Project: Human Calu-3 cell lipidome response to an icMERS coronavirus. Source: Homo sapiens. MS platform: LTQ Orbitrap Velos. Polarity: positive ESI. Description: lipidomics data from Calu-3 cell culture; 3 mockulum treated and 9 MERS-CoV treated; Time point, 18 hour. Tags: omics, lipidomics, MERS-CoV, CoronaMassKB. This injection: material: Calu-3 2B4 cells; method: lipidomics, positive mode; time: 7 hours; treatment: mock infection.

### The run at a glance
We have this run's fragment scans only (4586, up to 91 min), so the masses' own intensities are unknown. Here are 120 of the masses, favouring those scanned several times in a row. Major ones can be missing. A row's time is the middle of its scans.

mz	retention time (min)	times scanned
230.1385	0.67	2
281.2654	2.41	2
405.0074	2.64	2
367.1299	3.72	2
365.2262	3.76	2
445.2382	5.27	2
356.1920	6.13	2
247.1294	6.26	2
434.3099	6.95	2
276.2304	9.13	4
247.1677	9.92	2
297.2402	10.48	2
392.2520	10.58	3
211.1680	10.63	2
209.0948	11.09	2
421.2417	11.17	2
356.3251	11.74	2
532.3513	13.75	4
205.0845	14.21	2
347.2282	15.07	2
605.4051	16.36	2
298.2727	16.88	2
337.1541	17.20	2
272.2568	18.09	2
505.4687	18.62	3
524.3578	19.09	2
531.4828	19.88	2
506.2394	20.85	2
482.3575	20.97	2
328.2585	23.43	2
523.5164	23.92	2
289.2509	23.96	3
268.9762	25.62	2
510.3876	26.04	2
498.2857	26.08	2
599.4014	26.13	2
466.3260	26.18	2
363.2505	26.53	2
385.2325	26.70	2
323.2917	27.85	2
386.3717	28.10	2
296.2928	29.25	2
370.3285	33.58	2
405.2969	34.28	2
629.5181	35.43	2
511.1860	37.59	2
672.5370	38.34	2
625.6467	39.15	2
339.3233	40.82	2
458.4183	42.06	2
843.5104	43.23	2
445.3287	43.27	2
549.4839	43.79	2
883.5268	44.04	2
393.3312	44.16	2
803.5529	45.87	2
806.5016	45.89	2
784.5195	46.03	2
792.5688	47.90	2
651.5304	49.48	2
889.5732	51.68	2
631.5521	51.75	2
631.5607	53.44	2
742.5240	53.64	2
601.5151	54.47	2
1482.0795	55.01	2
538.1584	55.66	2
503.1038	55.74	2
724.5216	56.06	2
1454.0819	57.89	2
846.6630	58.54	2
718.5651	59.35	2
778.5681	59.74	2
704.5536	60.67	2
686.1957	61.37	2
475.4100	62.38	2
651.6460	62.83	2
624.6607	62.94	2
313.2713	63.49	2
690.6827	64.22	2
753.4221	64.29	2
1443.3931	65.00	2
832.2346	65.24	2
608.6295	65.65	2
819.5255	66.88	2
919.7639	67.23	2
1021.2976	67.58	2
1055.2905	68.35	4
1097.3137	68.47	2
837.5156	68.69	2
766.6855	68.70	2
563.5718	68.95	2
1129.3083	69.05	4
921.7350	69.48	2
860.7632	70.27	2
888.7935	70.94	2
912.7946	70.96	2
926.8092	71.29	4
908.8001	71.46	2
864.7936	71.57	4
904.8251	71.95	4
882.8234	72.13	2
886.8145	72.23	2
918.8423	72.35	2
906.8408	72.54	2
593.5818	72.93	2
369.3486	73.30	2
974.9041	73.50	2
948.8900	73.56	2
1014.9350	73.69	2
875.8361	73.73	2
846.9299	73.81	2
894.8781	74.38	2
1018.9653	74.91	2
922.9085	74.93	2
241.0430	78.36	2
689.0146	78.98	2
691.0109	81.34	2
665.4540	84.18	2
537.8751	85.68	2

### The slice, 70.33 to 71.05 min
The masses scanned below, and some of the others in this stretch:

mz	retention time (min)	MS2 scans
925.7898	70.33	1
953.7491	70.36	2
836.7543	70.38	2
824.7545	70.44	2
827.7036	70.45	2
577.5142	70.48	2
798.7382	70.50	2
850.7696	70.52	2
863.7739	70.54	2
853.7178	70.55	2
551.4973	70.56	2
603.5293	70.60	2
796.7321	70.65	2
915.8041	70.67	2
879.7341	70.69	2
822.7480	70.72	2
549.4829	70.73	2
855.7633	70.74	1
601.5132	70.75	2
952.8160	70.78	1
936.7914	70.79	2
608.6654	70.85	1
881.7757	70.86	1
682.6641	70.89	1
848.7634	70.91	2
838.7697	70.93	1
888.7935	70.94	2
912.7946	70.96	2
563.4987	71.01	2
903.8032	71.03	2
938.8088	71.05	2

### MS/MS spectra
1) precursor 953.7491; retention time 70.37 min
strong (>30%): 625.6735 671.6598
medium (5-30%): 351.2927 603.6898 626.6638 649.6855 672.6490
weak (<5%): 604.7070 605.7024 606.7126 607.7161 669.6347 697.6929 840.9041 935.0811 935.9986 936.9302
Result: The ion is C61H102NaO6+. A better scan would help confirm this.

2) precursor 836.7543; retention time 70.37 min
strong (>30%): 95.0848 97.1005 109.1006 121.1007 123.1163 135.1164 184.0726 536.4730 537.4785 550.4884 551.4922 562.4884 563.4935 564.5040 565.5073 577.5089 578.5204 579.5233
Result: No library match. Formula: undetermined. Fragments with one fitting formula: 135.1164 C10H15+, 123.1163 C9H15+, 121.1007 C9H13+, 109.1006 C8H13+, 97.1005 C7H13+, 95.0848 C7H11+.

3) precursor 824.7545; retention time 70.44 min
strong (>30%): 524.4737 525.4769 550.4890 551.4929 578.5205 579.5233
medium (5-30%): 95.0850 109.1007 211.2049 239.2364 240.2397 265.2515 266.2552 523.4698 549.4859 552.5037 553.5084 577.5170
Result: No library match. Formula: undetermined. Fragments with one fitting formula: 109.1007 C8H13+, 95.0850 C7H11+.

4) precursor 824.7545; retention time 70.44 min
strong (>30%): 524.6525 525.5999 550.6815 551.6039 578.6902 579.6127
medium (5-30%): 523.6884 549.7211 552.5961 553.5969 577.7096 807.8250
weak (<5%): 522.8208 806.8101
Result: Ion formula probably C51H100NO6+. The selected precursor is its M+2 isotope peak.

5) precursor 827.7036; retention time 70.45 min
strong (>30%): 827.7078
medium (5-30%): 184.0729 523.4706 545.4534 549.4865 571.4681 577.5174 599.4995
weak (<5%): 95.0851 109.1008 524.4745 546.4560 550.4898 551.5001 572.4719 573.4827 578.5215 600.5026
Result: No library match. Formula: undetermined. Fragments with one fitting formula: 109.1008 C8H13+, 95.0851 C7H11+.

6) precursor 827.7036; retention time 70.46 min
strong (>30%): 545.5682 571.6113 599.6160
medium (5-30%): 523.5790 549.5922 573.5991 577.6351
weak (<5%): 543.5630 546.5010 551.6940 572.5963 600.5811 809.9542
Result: The ion is C51H96NaO6+. A better scan would help confirm this.

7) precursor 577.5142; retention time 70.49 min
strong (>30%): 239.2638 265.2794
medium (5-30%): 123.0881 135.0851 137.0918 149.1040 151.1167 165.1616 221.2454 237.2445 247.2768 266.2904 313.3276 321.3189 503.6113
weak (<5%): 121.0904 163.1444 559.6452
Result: The ion is C37H69O4+. A better scan would help confirm this. Much of the strong signal is not assigned to this ion.

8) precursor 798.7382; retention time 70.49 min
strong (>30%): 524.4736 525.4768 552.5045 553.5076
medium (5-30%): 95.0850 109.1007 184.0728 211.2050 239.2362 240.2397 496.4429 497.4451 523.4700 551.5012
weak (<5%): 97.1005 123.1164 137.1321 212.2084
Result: Ion formula probably C49H98NO6+. The selected precursor is its M+2 isotope peak.

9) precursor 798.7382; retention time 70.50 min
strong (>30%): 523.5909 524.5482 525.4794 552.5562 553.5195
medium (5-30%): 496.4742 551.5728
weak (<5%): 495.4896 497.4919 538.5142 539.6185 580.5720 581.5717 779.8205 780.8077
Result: Ion formula probably C49H98NO6+. The selected precursor is its M+2 isotope peak.

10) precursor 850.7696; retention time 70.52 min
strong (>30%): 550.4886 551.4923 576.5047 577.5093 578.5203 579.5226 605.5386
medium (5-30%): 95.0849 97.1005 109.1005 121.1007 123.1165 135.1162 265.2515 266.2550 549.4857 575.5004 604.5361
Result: Ion formula probably C53H102NO6+. The selected precursor is its M+2 isotope peak.

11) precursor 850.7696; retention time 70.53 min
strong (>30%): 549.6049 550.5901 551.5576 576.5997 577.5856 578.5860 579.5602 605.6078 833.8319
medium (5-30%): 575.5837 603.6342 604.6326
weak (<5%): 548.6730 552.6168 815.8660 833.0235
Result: Ion formula probably C53H102NO6+. The selected precursor is its M+2 isotope peak.

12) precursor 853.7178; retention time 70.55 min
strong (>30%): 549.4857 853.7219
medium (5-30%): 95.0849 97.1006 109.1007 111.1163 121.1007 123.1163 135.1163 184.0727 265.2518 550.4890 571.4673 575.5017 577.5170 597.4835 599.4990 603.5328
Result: Ion formula probably C53H98NaO6+.
Fragment ions:
- m/z 95.0849 C7H11+
- m/z 97.1006 C7H13+
- m/z 109.1007 C8H13+
- m/z 111.1163 C8H15+
- m/z 121.1007 C9H13+
- m/z 123.1163 C9H15+
- m/z 135.1163 C10H15+
- m/z 265.2518 C18H33O+
- m/z 571.4673 C35H64NaO4+
- m/z 575.5017 C37H67O4+
- m/z 597.4835 C37H66NaO4+
- m/z 603.5328 C39H71O4+
- m/z 853.7219 C53H98NaO6+ precursor

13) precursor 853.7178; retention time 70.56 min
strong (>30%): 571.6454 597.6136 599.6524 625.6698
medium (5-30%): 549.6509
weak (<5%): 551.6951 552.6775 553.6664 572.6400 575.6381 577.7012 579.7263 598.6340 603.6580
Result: The ion is C53H98NaO6+. A better scan would help confirm this.

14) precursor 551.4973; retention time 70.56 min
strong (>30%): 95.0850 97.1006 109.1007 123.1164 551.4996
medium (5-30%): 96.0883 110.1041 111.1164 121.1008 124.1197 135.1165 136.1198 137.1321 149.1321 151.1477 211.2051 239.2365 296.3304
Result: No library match. Candidate ion formulas, none certain: C35H67O4+ 0.28. Fragments with one fitting formula: 151.1477 C11H19+, 149.1321 C11H17+, 137.1321 C10H17+, 135.1165 C10H15+, 123.1164 C9H15+, 121.1008 C9H13+, 111.1164 C8H15+, 109.1007 C8H13+, 97.1006 C7H13+, 95.0850 C7H11+.

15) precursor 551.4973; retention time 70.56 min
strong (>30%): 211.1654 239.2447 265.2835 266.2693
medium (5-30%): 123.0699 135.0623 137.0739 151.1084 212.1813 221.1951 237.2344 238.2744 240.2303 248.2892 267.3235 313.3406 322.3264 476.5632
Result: Ion formula probably C35H67O4+. A better scan would help confirm this.

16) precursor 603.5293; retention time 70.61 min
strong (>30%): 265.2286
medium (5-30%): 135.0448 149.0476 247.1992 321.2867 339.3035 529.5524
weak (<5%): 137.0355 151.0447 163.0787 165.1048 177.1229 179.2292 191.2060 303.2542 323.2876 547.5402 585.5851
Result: The ion is C39H71O4+. A better scan would help confirm this. Much of the strong signal is not assigned to this ion.

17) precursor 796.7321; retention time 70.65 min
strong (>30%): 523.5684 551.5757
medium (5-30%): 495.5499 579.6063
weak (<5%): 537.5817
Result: Ion formula probably C49H98NO6+.
Fragment ions:
- m/z 495.5499 C34H71O+
- m/z 551.5757 C37H75O2+
- m/z 579.6063 C39H79O2+

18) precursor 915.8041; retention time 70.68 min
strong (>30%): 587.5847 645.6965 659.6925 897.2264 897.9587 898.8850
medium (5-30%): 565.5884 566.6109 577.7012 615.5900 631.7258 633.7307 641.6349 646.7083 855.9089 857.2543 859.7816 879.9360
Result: Ion formula probably C57H107N2O6+. Another ion of the same compound would help confirm this.

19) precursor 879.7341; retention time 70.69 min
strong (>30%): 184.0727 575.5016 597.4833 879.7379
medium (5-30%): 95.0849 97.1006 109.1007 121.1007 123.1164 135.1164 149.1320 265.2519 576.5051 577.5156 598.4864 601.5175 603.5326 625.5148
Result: Best formula C55H100O6 as [M+Na]+; not identified further.
Fragment ions:
- m/z 95.0849 C7H11+
- m/z 97.1006 C7H13+
- m/z 109.1007 C8H13+
- m/z 121.1007 C9H13+
- m/z 123.1164 C9H15+
- m/z 135.1164 C10H15+
- m/z 149.1320 C11H17+
- m/z 265.2519 C18H33O+
- m/z 575.5016 C37H67O4+
- m/z 601.5175 C39H69O4+
- m/z 879.7379 C55H100NaO6+ precursor

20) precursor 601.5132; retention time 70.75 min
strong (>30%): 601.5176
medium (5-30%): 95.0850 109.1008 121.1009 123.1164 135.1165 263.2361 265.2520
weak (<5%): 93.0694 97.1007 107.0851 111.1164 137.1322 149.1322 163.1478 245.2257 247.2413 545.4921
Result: Ion C39H69O4+, likely [M+H-H2O]+ of C39H70O5; structure open.
Fragment ions:
- m/z 93.0694 C7H9+
- m/z 95.0850 C7H11+
- m/z 97.1007 C7H13+
- m/z 107.0851 C8H11+
- m/z 109.1008 C8H13+
- m/z 111.1164 C8H15+
- m/z 121.1009 C9H13+
- m/z 123.1164 C9H15+
- m/z 135.1165 C10H15+
- m/z 137.1322 C10H17+
- m/z 149.1322 C11H17+
- m/z 163.1478 C12H19+
- m/z 245.2257 C18H29+
- m/z 247.2413 C18H31+
- m/z 263.2361 C18H31O+
- m/z 265.2520 C18H33O+
- m/z 545.4921 C36H65O3+ loss of C3H4O
- m/z 601.5176 C39H69O4+ precursor

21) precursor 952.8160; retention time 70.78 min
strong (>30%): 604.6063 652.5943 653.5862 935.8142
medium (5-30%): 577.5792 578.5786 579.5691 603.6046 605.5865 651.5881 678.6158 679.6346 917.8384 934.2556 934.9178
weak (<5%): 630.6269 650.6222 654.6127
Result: Ion formula probably C61H108NO6+. The selected precursor is its M+2 isotope peak.

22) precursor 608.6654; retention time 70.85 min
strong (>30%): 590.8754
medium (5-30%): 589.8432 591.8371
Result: Ion formula probably C41H86NO+.

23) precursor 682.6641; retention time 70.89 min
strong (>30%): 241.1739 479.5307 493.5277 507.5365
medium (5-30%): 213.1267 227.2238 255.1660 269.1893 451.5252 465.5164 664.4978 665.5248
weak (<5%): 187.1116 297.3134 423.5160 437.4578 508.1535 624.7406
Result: Likely inorganic or metal-containing ion.

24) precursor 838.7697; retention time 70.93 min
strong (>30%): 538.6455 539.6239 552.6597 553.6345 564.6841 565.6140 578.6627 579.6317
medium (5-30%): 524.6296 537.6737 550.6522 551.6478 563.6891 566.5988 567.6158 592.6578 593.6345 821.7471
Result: Ion formula probably C52H102NO6+. The selected precursor is its M+2 isotope peak.

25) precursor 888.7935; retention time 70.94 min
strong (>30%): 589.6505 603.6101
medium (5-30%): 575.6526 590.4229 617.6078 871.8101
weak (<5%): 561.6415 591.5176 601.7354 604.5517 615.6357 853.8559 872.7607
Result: The ion is C56H106NO6+. A better scan would help confirm this.

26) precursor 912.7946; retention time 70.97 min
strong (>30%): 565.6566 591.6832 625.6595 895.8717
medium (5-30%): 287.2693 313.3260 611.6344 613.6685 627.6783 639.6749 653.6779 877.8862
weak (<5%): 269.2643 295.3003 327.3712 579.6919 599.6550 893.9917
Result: Ion formula probably C58H106NO6+. A better scan would help confirm this.

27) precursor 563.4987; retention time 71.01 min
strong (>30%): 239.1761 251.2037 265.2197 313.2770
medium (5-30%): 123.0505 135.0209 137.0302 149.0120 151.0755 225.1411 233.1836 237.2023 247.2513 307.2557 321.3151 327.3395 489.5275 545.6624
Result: The ion is C36H67O4+. A better scan would help confirm this.

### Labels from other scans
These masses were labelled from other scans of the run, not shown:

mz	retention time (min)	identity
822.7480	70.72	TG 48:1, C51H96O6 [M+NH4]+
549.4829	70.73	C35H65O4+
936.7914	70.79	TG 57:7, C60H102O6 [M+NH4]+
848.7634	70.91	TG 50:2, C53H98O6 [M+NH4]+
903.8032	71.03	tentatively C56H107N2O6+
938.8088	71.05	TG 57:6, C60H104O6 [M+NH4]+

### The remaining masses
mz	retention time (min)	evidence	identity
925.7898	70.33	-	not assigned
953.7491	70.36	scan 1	probably C61H102NaO6+
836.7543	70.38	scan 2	not assigned
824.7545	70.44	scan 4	perhaps an isotope peak of C51H100NO6+
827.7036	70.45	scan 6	probably C51H96NaO6+
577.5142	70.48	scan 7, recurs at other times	probably C37H69O4+ (the spectrum may be mixed) (perhaps background, or a peak's tail)
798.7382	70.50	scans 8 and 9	perhaps an isotope peak of C49H98NO6+
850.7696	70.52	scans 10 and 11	perhaps an isotope peak of C53H102NO6+
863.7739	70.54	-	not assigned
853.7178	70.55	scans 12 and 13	tentatively C53H98NaO6+
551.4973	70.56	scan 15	tentatively C35H67O4+
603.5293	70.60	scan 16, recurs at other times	probably C39H71O4+ (the spectrum may be mixed) (perhaps background, or a peak's tail)
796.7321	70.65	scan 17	tentatively C49H98NO6+
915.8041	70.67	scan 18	tentatively C57H107N2O6+
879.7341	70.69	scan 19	probably C55H100O6 [M+Na]+
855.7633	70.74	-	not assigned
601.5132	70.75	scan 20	probably C39H70O5 [M+H-H2O]+
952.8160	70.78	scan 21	perhaps an isotope peak of C61H108NO6+
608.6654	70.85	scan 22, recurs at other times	tentatively C41H86NO+ (perhaps background, or a peak's tail)
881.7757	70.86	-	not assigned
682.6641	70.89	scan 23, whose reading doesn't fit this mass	not assigned
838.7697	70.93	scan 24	perhaps an isotope peak of C52H102NO6+
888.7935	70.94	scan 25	probably C56H106NO6+
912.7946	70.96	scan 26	tentatively C58H106NO6+
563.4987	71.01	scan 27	probably C36H67O4+